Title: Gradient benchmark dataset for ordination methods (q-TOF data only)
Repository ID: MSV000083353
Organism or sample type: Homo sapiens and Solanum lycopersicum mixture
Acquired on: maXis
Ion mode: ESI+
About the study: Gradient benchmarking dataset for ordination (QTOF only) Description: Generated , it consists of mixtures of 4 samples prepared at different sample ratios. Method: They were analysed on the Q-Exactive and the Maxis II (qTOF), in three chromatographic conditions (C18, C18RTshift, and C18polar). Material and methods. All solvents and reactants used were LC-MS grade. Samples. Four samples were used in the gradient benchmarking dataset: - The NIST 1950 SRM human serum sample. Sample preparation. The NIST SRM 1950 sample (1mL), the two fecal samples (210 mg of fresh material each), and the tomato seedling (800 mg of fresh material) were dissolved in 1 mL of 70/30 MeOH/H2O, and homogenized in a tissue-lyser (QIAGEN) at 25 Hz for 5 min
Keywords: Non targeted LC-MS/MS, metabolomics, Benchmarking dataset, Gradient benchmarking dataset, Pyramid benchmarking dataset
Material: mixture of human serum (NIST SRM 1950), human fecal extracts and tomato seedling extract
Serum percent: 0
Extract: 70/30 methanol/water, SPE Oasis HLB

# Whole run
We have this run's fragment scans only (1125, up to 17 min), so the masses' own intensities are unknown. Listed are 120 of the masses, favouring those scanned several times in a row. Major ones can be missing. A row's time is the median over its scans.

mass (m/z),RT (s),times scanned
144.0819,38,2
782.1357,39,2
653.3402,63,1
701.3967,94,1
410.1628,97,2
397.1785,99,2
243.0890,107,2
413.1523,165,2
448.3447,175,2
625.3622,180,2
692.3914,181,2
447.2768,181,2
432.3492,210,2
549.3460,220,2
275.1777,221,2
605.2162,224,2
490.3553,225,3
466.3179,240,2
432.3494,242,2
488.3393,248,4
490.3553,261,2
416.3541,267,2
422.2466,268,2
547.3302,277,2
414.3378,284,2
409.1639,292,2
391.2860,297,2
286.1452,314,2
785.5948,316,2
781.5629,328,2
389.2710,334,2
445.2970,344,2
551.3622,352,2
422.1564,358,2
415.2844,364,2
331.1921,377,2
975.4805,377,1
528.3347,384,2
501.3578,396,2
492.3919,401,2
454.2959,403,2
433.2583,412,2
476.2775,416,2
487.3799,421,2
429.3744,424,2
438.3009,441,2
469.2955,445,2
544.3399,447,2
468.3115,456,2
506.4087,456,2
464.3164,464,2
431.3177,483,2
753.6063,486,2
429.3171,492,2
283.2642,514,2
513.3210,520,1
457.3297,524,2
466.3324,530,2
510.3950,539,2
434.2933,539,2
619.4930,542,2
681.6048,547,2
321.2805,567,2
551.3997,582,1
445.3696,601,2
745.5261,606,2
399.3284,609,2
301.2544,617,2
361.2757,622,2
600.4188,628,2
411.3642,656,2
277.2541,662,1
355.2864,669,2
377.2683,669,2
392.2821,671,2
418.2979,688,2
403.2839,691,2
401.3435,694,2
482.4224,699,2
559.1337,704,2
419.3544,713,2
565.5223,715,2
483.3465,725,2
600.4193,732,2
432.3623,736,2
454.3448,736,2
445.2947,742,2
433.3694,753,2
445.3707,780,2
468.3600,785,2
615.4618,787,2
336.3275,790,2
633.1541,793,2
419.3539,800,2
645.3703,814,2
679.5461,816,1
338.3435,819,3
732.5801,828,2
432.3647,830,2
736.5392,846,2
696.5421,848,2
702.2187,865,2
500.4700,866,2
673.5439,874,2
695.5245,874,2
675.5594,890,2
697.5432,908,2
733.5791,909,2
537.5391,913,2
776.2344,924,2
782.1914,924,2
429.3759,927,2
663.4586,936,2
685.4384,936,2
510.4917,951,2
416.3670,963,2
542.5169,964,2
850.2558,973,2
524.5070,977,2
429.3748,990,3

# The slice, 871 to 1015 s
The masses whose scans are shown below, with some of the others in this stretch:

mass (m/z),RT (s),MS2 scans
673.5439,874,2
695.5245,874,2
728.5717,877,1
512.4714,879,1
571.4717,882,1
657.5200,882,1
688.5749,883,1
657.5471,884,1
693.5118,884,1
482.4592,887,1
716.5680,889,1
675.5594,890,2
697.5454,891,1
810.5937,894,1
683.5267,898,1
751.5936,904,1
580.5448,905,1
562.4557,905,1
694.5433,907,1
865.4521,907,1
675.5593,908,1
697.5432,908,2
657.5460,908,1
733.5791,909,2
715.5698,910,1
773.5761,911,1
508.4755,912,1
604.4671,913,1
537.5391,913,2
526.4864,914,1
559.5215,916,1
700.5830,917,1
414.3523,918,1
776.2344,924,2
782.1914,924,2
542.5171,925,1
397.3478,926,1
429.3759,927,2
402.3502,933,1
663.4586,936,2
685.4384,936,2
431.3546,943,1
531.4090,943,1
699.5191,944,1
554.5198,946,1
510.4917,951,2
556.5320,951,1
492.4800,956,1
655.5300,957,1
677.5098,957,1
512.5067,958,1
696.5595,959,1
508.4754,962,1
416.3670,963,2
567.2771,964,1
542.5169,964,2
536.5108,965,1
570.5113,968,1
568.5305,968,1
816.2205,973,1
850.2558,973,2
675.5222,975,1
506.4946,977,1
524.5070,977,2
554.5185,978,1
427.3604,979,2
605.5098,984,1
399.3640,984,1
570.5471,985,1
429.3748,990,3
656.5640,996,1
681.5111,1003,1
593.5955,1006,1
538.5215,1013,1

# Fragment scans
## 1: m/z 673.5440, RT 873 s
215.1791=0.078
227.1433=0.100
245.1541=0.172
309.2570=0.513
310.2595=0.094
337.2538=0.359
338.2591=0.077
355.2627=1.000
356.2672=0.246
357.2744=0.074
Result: The ion is C42H73O6+.
Peaks:
215.1791 C16H23+
227.1433 C16H19O+
245.1541 C16H21O2+
309.2570 C23H33+
337.2538 C24H33O+
355.2627 C24H35O2+

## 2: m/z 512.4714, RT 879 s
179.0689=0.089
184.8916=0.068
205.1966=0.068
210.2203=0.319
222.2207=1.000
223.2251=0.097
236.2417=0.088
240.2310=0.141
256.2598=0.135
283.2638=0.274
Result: Ion formula probably C31H62NO4+.
Peaks:
222.2207 C15H28N+
240.2310 C15H30NO+
283.2638 C18H35O2+

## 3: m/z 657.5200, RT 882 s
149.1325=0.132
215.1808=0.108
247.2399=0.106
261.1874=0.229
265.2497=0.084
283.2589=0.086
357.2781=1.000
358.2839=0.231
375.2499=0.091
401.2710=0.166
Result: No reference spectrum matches. No formula scored well. Small ions: 149.1325 C11H17+.

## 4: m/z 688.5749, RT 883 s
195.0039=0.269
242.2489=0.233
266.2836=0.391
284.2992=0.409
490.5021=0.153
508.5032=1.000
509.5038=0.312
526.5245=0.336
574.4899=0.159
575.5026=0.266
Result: Likely formula C39H77NO8 ([M+H]+, ion C39H78NO8+).

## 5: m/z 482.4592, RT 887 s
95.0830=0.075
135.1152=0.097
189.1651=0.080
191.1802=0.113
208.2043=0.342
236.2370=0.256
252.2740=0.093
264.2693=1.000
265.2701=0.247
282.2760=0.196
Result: Tentatively the lipid Cer 30:1;O2 (C30H59NO3, [M+H]+). A better scan would help confirm this.
Peaks:
191.1802 C14H23+
236.2370 C16H30N+
264.2693 C18H34N+

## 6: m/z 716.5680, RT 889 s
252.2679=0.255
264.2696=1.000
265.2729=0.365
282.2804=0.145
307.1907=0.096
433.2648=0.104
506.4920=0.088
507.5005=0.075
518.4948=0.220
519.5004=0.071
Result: Likely formula C40H77NO9 ([M+H]+, ion C40H78NO9+).
Peaks:
252.2679 C17H34N+
264.2696 C18H34N+
282.2804 C18H36NO+
307.1907 C18H27O4+
506.4920 C33H64NO2+
518.4948 C34H64NO2+

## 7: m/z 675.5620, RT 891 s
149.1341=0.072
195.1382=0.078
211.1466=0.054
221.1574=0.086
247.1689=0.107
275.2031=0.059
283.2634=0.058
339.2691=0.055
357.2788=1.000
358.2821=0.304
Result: The ion is C42H75O6+.
Peaks:
195.1382 C12H19O2+
247.1689 C16H23O2+
283.2634 C18H35O2+
339.2691 C24H35O+
357.2788 C24H37O2+

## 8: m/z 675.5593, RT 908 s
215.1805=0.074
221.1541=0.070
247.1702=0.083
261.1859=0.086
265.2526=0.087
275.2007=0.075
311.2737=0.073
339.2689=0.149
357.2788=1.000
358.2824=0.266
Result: The ion is C42H75O6+.
Peaks:
215.1805 C16H23+
221.1541 C14H21O2+
247.1702 C16H23O2+
261.1859 C17H25O2+
265.2526 C18H33O+
275.2007 C18H27O2+
311.2737 C23H35+
339.2689 C24H35O+
357.2788 C24H37O2+

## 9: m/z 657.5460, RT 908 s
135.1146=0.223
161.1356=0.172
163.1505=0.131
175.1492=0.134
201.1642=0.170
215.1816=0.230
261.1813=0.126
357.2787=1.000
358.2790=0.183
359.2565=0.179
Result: The ion is C42H73O5+. A better scan would help confirm this.
Structure candidates for C42H72O5 [M+H]+, most likely first:
CCCCCCCCC=CCCCCCCCC(=O)OC1CCC2(C)C(CCC3C2CC(O)C2(C)C(C(C)CCC(=O)O)CCC32)C1: 16%
CCCCCCCCC=CCCCCCCCC(=O)OC1CCC2(C)C(C1)CC(O)C1C2CCC2(C)C(C(C)CCC(=O)O)CCC12 (in silico): 9%
CCCCCCCCC=CCCCCCCCC(=O)OC1CC2CC(O)CCC2(C)C2CCC3(C)C(C(C)CCC(=O)O)CCC3C12: 5%
none of these: 70%
Peaks:
175.1492 C13H19+
201.1642 C15H21+
357.2787 C24H37O2+
359.2565 C23H35O3+

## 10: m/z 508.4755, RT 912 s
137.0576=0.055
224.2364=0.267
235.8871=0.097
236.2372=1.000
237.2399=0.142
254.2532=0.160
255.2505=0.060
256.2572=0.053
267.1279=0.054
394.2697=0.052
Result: The ion is C32H62NO3+. This ion alone may not settle the call.
Peaks:
224.2364 C15H30N+
236.2372 C16H30N+

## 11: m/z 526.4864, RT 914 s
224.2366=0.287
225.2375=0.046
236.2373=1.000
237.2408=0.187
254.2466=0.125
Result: The ion is C32H64NO4+.
Peaks:
224.2366 C15H30N+
236.2373 C16H30N+
254.2466 C16H32NO+

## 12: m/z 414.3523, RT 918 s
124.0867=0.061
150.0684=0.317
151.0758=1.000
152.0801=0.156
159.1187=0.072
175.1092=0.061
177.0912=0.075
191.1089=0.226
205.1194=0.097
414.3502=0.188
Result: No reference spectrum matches. No formula scored well. Small ions: 124.0867 C6H10N3+.

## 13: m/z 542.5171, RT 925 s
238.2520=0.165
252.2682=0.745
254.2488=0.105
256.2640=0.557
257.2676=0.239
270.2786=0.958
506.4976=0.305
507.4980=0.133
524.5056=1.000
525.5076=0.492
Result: Likely formula C33H67NO4 ([M+H]+, ion C33H68NO4+).
Peaks:
238.2520 C16H32N+
252.2682 C17H34N+
254.2488 C16H32NO+
256.2640 C16H34NO+
270.2786 C17H36NO+
524.5056 C33H66NO3+ (H2O lost)

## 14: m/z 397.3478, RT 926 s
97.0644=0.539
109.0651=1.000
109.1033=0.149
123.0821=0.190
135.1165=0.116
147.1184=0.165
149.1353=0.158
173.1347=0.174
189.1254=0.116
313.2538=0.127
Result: The ion is C28H45O+.
Structure candidates for C28H44O [M+H]+, most likely first:
C=CC(C)CCCC(C)C1CCC2C3CCC4=CC(=O)CCC4(C)C3CCC12C: 14%
CC(C)=C(C)CCC(C)C1CCC2C3CCC4=CC(=O)CCC4(C)C3CCC12C: 10%
CCC(C=CCC1CCC2C3CCC4=CC(=O)CCC4(C)C3CCC12C)C(C)C: 9%
C=C(C)C(C)CCC(C)C1CCC2C3CCC4=CC(=O)CCC4(C)C3CCC12C: 8%
Ergosta-4,24(28)-dien-3-one, C=C(CCC(C)C1CCC2C3CCC4=CC(=O)CCC4(C)C3CCC12C)C(C)C: 7%
none of these: 52%
Peaks:
97.0644 C6H9O+
109.0651 C7H9O+
135.1165 C10H15+
313.2538 C22H33O+ (C6H12 lost)

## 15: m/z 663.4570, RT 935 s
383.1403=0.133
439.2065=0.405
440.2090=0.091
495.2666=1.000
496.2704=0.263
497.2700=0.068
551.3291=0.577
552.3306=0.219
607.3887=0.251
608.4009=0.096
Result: [M+H]+ of Tris(2,4-di-tert-butylphenyl)phosphate (C42H63O4P); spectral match. CC(C)(C)c1ccc(OP(=O)(Oc2ccc(C(C)(C)C)cc2C(C)(C)C)Oc2ccc(C(C)(C)C)cc2C(C)(C)C)c(C(C)(C)C)c1.
Peaks:
383.1403 C22H24O4P+
495.2666 C30H40O4P+
551.3291 C34H48O4P+
607.3887 C38H56O4P+ (C4H8 lost)

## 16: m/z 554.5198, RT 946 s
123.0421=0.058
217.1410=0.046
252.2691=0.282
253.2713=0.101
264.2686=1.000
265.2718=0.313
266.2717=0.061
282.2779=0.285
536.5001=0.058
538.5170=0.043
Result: Likely formula C34H67NO4 ([M+H]+, ion C34H68NO4+).
Peaks:
252.2691 C17H34N+
264.2686 C18H34N+
282.2779 C18H36NO+

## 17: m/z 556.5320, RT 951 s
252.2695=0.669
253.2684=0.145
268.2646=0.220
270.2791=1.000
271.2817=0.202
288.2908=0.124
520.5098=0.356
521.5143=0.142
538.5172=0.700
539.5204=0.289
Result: Likely formula C34H69NO4 ([M+H]+, ion C34H70NO4+).
Peaks:
252.2695 C17H34N+
268.2646 C17H34NO+
270.2791 C17H36NO+
288.2908 C17H38NO2+
520.5098 C34H66NO2+ (2 H2O lost)
538.5172 C34H68NO3+ (H2O lost)

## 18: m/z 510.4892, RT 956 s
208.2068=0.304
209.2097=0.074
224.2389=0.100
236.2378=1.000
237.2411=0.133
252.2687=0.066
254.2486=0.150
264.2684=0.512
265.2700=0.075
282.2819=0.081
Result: Cer 32:1;O2, C32H63NO3, [M+H]+; ceramide by its class-specific fragments. Sum composition; the individual chains are not resolved.
Peaks:
208.2068 C14H26N+
236.2378 C16H30N+
252.2687 C17H34N+
254.2486 C16H32NO+
264.2684 C18H34N+

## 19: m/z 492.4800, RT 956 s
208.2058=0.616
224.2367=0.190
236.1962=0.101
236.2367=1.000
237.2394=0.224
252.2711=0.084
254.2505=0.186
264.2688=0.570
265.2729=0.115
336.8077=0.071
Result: Appears at about the same time as scan 18, and the two masses fit one molecule, C32H63NO3, as [M+H]+ there and [M+H-H2O]+ here. Level 3: Cer 32:1;O2 | C32H63NO3 | [M+H-H2O]+.
Peaks:
208.2058 C14H26N+
224.2367 C15H30N+
236.2367 C16H30N+
264.2688 C18H34N+

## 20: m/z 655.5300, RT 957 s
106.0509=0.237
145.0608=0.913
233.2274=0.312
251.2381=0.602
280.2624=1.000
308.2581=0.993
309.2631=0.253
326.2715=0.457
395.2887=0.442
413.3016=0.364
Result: [M+H]+ of C37H70N2O7; a weak lead is CC(C)CCCCCCCCCCCC(=O)OC(CCCCCCCCCCCC(C)C)CC(=O)NCC(=O)NC(CO)C(=O)O or something close to it.
Structure candidates for C37H70N2O7 [M+H]+, most likely first:
CC(C)CCCCCCCCCCCC(=O)OC(CCCCCCCCCCCC(C)C)CC(=O)NCC(=O)NC(CO)C(=O)O: 38%
NAGlySer 15:0/17:0, CCCCCCCCCCCCCCC(=O)OC(CCCCCCCC)CCCCCCCC(=O)NCC(=O)NC(CO)C(=O)O: 5%
none of these: 57%
Peaks:
106.0509 C3H8NO3+
145.0608 C5H9N2O3+
233.2274 C17H29+
251.2381 C17H31O+
280.2624 C18H34NO+
308.2581 C19H34NO2+
326.2715 C22H34N2+•
413.3016 C22H41N2O5+

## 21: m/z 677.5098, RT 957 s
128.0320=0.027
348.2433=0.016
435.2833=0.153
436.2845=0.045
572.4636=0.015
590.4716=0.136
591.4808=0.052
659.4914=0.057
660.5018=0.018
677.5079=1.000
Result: Appears at about the same time as scan 20, and the two masses fit one molecule, C37H70N2O7, as [M+H]+ there and [M+Na]+ here. So this ion is probably C37H70N2NaO7+.
Structure candidates for C37H70N2O7 [M+Na]+, most likely first:
CC(C)CCCCCCCCCCCC(=O)OC(CCCCCCCCCCCC(C)C)CC(=O)NCC(=O)NC(CO)C(=O)O: 48%
NAGlySer 15:0/17:0, CCCCCCCCCCCCCCC(=O)OC(CCCCCCCC)CCCCCCCC(=O)NCC(=O)NC(CO)C(=O)O: 7%
CCCC(C)CCCCCCCCCC(CC(=O)NCC(=O)NC(CO)C(=O)O)OC(=O)CCCCCCCCCCCC(C)C: 5%
none of these: 40%
Peaks:
128.0320 C3H7NNaO3+
435.2833 C22H40N2NaO5+
572.4636 C34H63NNaO4+
660.5018 C37H69N2NaO6+•
677.5079 C37H70N2NaO7+ precursor

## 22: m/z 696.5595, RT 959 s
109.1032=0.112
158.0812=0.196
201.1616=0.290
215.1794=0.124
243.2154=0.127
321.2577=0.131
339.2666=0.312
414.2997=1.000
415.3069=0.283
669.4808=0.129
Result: Ion formula probably C44H74NO5+.
Peaks:
158.0812 C7H12NO3+
215.1794 C16H23+
321.2577 C24H33+
339.2666 C24H35O+
414.2997 C26H40NO3+
415.3069 C26H41NO3+•

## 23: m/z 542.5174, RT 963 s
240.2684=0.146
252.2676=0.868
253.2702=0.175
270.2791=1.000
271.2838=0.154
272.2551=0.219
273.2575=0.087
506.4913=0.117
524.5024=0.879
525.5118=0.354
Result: Likely formula C33H67NO4 ([M+H]+, ion C33H68NO4+).
Peaks:
240.2684 C16H34N+
252.2676 C17H34N+
270.2791 C17H36NO+
506.4913 C33H64NO2+ (2 H2O lost)
524.5024 C33H66NO3+ (H2O lost)

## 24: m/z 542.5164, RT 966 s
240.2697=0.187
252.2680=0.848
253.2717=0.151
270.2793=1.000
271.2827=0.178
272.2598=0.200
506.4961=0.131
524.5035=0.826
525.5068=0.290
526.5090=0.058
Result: Likely formula C33H67NO4 ([M+H]+, ion C33H68NO4+).
Peaks:
240.2697 C16H34N+
252.2680 C17H34N+
270.2793 C17H36NO+
272.2598 C16H34NO2+
506.4961 C33H64NO2+ (2 H2O lost)
524.5035 C33H66NO3+ (H2O lost)

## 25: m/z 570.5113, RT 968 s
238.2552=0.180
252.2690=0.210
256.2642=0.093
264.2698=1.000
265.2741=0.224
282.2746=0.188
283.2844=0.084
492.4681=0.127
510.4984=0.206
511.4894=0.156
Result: The ion is C34H68NO5+.
Peaks:
252.2690 C17H34N+
256.2642 C16H34NO+
264.2698 C18H34N+

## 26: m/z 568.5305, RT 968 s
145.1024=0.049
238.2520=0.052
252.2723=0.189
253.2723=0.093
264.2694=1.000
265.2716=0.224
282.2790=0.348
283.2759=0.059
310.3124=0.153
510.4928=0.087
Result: Likely formula C35H69NO4 ([M+H]+, ion C35H70NO4+). A better scan would help confirm this.
Structure candidates for C35H69NO4 [M+H]+, most likely first:
CCCCCCCCCCCCCC=CC(O)C(CO)NC(=O)CCCCCCCCCCCCCCCOC: 29%
none of these: 71%
Peaks:
238.2520 C16H32N+
264.2694 C18H34N+
282.2790 C18H36NO+
310.3124 C20H40NO+

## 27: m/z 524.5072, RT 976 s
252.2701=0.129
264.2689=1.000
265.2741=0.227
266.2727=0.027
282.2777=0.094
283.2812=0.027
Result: Level 3: Cer 18:1;O2/15:0 | C33H65NO3 | [M+H]+. Double-bond positions are not determined.
Peaks:
252.2701 C17H34N+
264.2689 C18H34N+
282.2777 C18H36NO+

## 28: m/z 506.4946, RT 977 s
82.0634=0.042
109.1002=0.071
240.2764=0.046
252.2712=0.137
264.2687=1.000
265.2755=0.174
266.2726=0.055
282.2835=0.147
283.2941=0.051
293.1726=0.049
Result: Lipid: Cer 18:1;O2/15:0 (C33H65NO3, [M+H-H2O]+).
Peaks:
264.2687 C18H34N+

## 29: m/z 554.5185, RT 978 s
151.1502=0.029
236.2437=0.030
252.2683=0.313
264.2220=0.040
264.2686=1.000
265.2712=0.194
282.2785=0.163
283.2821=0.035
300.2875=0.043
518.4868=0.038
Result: Likely formula C34H67NO4 ([M+H]+, ion C34H68NO4+).
Peaks:
252.2683 C17H34N+
264.2686 C18H34N+
282.2785 C18H36NO+

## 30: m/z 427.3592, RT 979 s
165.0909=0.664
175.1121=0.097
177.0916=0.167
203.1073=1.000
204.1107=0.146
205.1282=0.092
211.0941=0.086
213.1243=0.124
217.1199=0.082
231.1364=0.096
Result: The ion is C29H47O2+.
Peaks:
165.0909 C10H13O2+
175.1121 C12H15O+
177.0916 C11H13O2+
203.1073 C13H15O2+

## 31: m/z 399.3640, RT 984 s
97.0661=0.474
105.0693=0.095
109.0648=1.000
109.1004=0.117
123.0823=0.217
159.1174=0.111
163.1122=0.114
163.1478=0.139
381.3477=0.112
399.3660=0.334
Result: The ion is C28H47O+.
Structure candidates for C28H46O [M+H]+, most likely first:
CCC(C)CCCC(C)C1CCC2C3CCC4=CC(=O)CCC4(C)C3CCC12C: 23%
campest-4-en-3-one, CC(C)C(C)CCC(C)C1CCC2C3CCC4=CC(=O)CCC4(C)C3CCC12C: 13%
CC(C)CCCC(C)C1CCC2C3C(C)CC4=CC(=O)CCC4(C)C3CCC12C: 3%
none of these: 61%
Peaks:
105.0693 C8H9+
109.0648 C7H9O+
109.1004 C8H13+
159.1174 C12H15+
163.1122 C11H15O+
163.1478 C12H19+
399.3660 C28H47O+ precursor

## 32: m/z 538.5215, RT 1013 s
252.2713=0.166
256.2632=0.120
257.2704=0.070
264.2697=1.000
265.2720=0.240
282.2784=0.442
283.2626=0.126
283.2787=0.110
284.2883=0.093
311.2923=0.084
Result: The fragments point to ceramide: Cer 18:1;O2/16:0, C34H67NO3, [M+H]+. Double-bond positions are not determined.
Peaks:
256.2632 C16H34NO+
264.2697 C18H34N+
282.2784 C18H36NO+
283.2626 C18H35O2+

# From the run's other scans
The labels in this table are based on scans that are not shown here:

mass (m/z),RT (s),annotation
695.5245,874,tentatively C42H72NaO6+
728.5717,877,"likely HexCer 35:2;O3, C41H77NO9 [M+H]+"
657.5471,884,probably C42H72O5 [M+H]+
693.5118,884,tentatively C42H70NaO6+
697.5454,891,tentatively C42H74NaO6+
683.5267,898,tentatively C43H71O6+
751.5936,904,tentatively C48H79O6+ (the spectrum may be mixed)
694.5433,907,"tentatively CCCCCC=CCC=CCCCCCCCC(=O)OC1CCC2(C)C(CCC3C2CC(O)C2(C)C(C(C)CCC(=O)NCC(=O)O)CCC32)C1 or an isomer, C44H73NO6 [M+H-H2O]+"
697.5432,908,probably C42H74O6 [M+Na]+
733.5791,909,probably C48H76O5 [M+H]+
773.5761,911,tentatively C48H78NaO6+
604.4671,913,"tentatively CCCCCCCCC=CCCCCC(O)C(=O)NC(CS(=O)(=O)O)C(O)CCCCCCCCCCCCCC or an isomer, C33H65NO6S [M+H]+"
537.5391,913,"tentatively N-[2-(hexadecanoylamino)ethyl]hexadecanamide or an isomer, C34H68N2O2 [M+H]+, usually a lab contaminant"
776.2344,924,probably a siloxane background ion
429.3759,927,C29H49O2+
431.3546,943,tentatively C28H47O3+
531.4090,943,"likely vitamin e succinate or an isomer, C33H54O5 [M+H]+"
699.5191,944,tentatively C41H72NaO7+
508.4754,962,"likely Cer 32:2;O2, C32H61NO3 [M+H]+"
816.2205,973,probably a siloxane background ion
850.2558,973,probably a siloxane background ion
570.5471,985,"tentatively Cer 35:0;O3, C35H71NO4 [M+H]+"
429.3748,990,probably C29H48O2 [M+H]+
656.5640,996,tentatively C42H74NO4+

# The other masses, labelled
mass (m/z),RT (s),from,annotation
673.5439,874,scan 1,C42H73O6+
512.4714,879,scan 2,tentatively C31H62NO4+
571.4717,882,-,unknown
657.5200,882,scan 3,unknown
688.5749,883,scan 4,probably C39H77NO8 [M+H]+
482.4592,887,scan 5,"tentatively Cer 30:1;O2, C30H59NO3 [M+H]+"
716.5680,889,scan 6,probably C40H77NO9 [M+H]+
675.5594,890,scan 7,C42H75O6+
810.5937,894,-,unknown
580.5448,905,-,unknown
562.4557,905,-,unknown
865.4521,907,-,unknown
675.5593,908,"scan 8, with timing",probably [M+H]+ of the molecule that gives 697.5432 (C42H74O6)
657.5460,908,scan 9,probably C42H73O5+
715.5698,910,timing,probably [M+H-H2O]+ of the molecule that gives 733.5791 (C48H76O5)
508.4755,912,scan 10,probably C32H62NO3+
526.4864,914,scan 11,C32H64NO4+
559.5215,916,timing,"probably [M+Na]+ of the molecule that gives 537.5391 (tentatively N-[2-(hexadecanoylamino)ethyl]hexadecanamide or an isomer), usually a lab contaminant"
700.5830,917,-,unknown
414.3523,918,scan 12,unknown
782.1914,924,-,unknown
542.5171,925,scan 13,probably C33H67NO4 [M+H]+
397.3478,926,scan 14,C28H45O+
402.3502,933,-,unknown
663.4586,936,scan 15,"putatively Tris(2,4-di-tert-butylphenyl)phosphate, C42H63O4P [M+H]+, usually a lab contaminant"
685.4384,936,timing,"probably [M+Na]+ of the molecule that gives 663.4586 (putatively Tris(2,4-di-tert-butylphenyl)phosphate), usually a lab contaminant"
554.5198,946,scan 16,probably C34H67NO4 [M+H]+
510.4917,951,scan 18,"Cer 32:1;O2, C32H63NO3 [M+H]+"
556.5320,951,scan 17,probably C34H69NO4 [M+H]+
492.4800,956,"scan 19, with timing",probably [M+H-H2O]+ of the molecule that gives 510.4917 (Cer 32:1;O2)
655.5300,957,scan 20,"tentatively CC(C)CCCCCCCCCCCC(=O)OC(CCCCCCCCCCCC(C)C)CC(=O)NCC(=O)NC(CO)C(=O)O or an isomer, C37H70N2O7 [M+H]+"
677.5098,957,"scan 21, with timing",probably [M+Na]+ of the molecule that gives 655.5300 (C37H70N2O7)
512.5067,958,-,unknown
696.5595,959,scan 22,tentatively C44H74NO5+
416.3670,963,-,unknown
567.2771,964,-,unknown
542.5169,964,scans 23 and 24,probably C33H67NO4 [M+H]+
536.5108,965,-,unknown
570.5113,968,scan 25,C34H68NO5+
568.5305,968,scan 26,probably C35H69NO4 [M+H]+
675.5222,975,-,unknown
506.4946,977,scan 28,"Cer 18:1;O2/15:0, C33H65NO3 [M+H-H2O]+"
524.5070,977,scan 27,"Cer 18:1;O2/15:0, C33H65NO3 [M+H]+"
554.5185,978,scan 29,probably C34H67NO4 [M+H]+
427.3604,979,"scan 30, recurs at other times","C29H47O2+ (perhaps background, or a peak's tail)"
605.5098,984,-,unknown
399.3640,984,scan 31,C28H47O+
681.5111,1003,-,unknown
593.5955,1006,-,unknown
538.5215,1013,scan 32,"Cer 18:1;O2/16:0, C34H67NO3 [M+H]+"

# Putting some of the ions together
- At 908 s, 2 masses probably come from one molecule, C42H74O6: 697.5432 [M+Na]+ and 675.5593 [M+H]+.
- At 909 s, 2 masses probably come from one molecule, C48H76O5: 733.5791 [M+H]+ and 715.5698 [M+H-H2O]+.
- At 913 s, 2 masses probably come from one molecule, tentatively N-[2-(hexadecanoylamino)ethyl]hexadecanamide or an isomer (C34H68N2O2), usually a lab contaminant: 537.5391 [M+H]+ and 559.5215 [M+Na]+.
- At 936 s, 2 masses probably come from one molecule, putatively Tris(2,4-di-tert-butylphenyl)phosphate (C42H63O4P), usually a lab contaminant: 663.4586 [M+H]+ and 685.4384 [M+Na]+.
- At 951 s, 2 masses probably come from one molecule, Cer 32:1;O2 (C32H63NO3): 510.4917 [M+H]+ and 492.4800 [M+H-H2O]+.
- At 957 s, 2 masses probably come from one molecule, tentatively CC(C)CCCCCCCCCCCC(=O)OC(CCCCCCCCCCCC(C)C)CC(=O)NCC(=O)NC(CO)C(=O)O or an isomer (C37H70N2O7): 655.5300 [M+H]+ and 677.5098 [M+Na]+.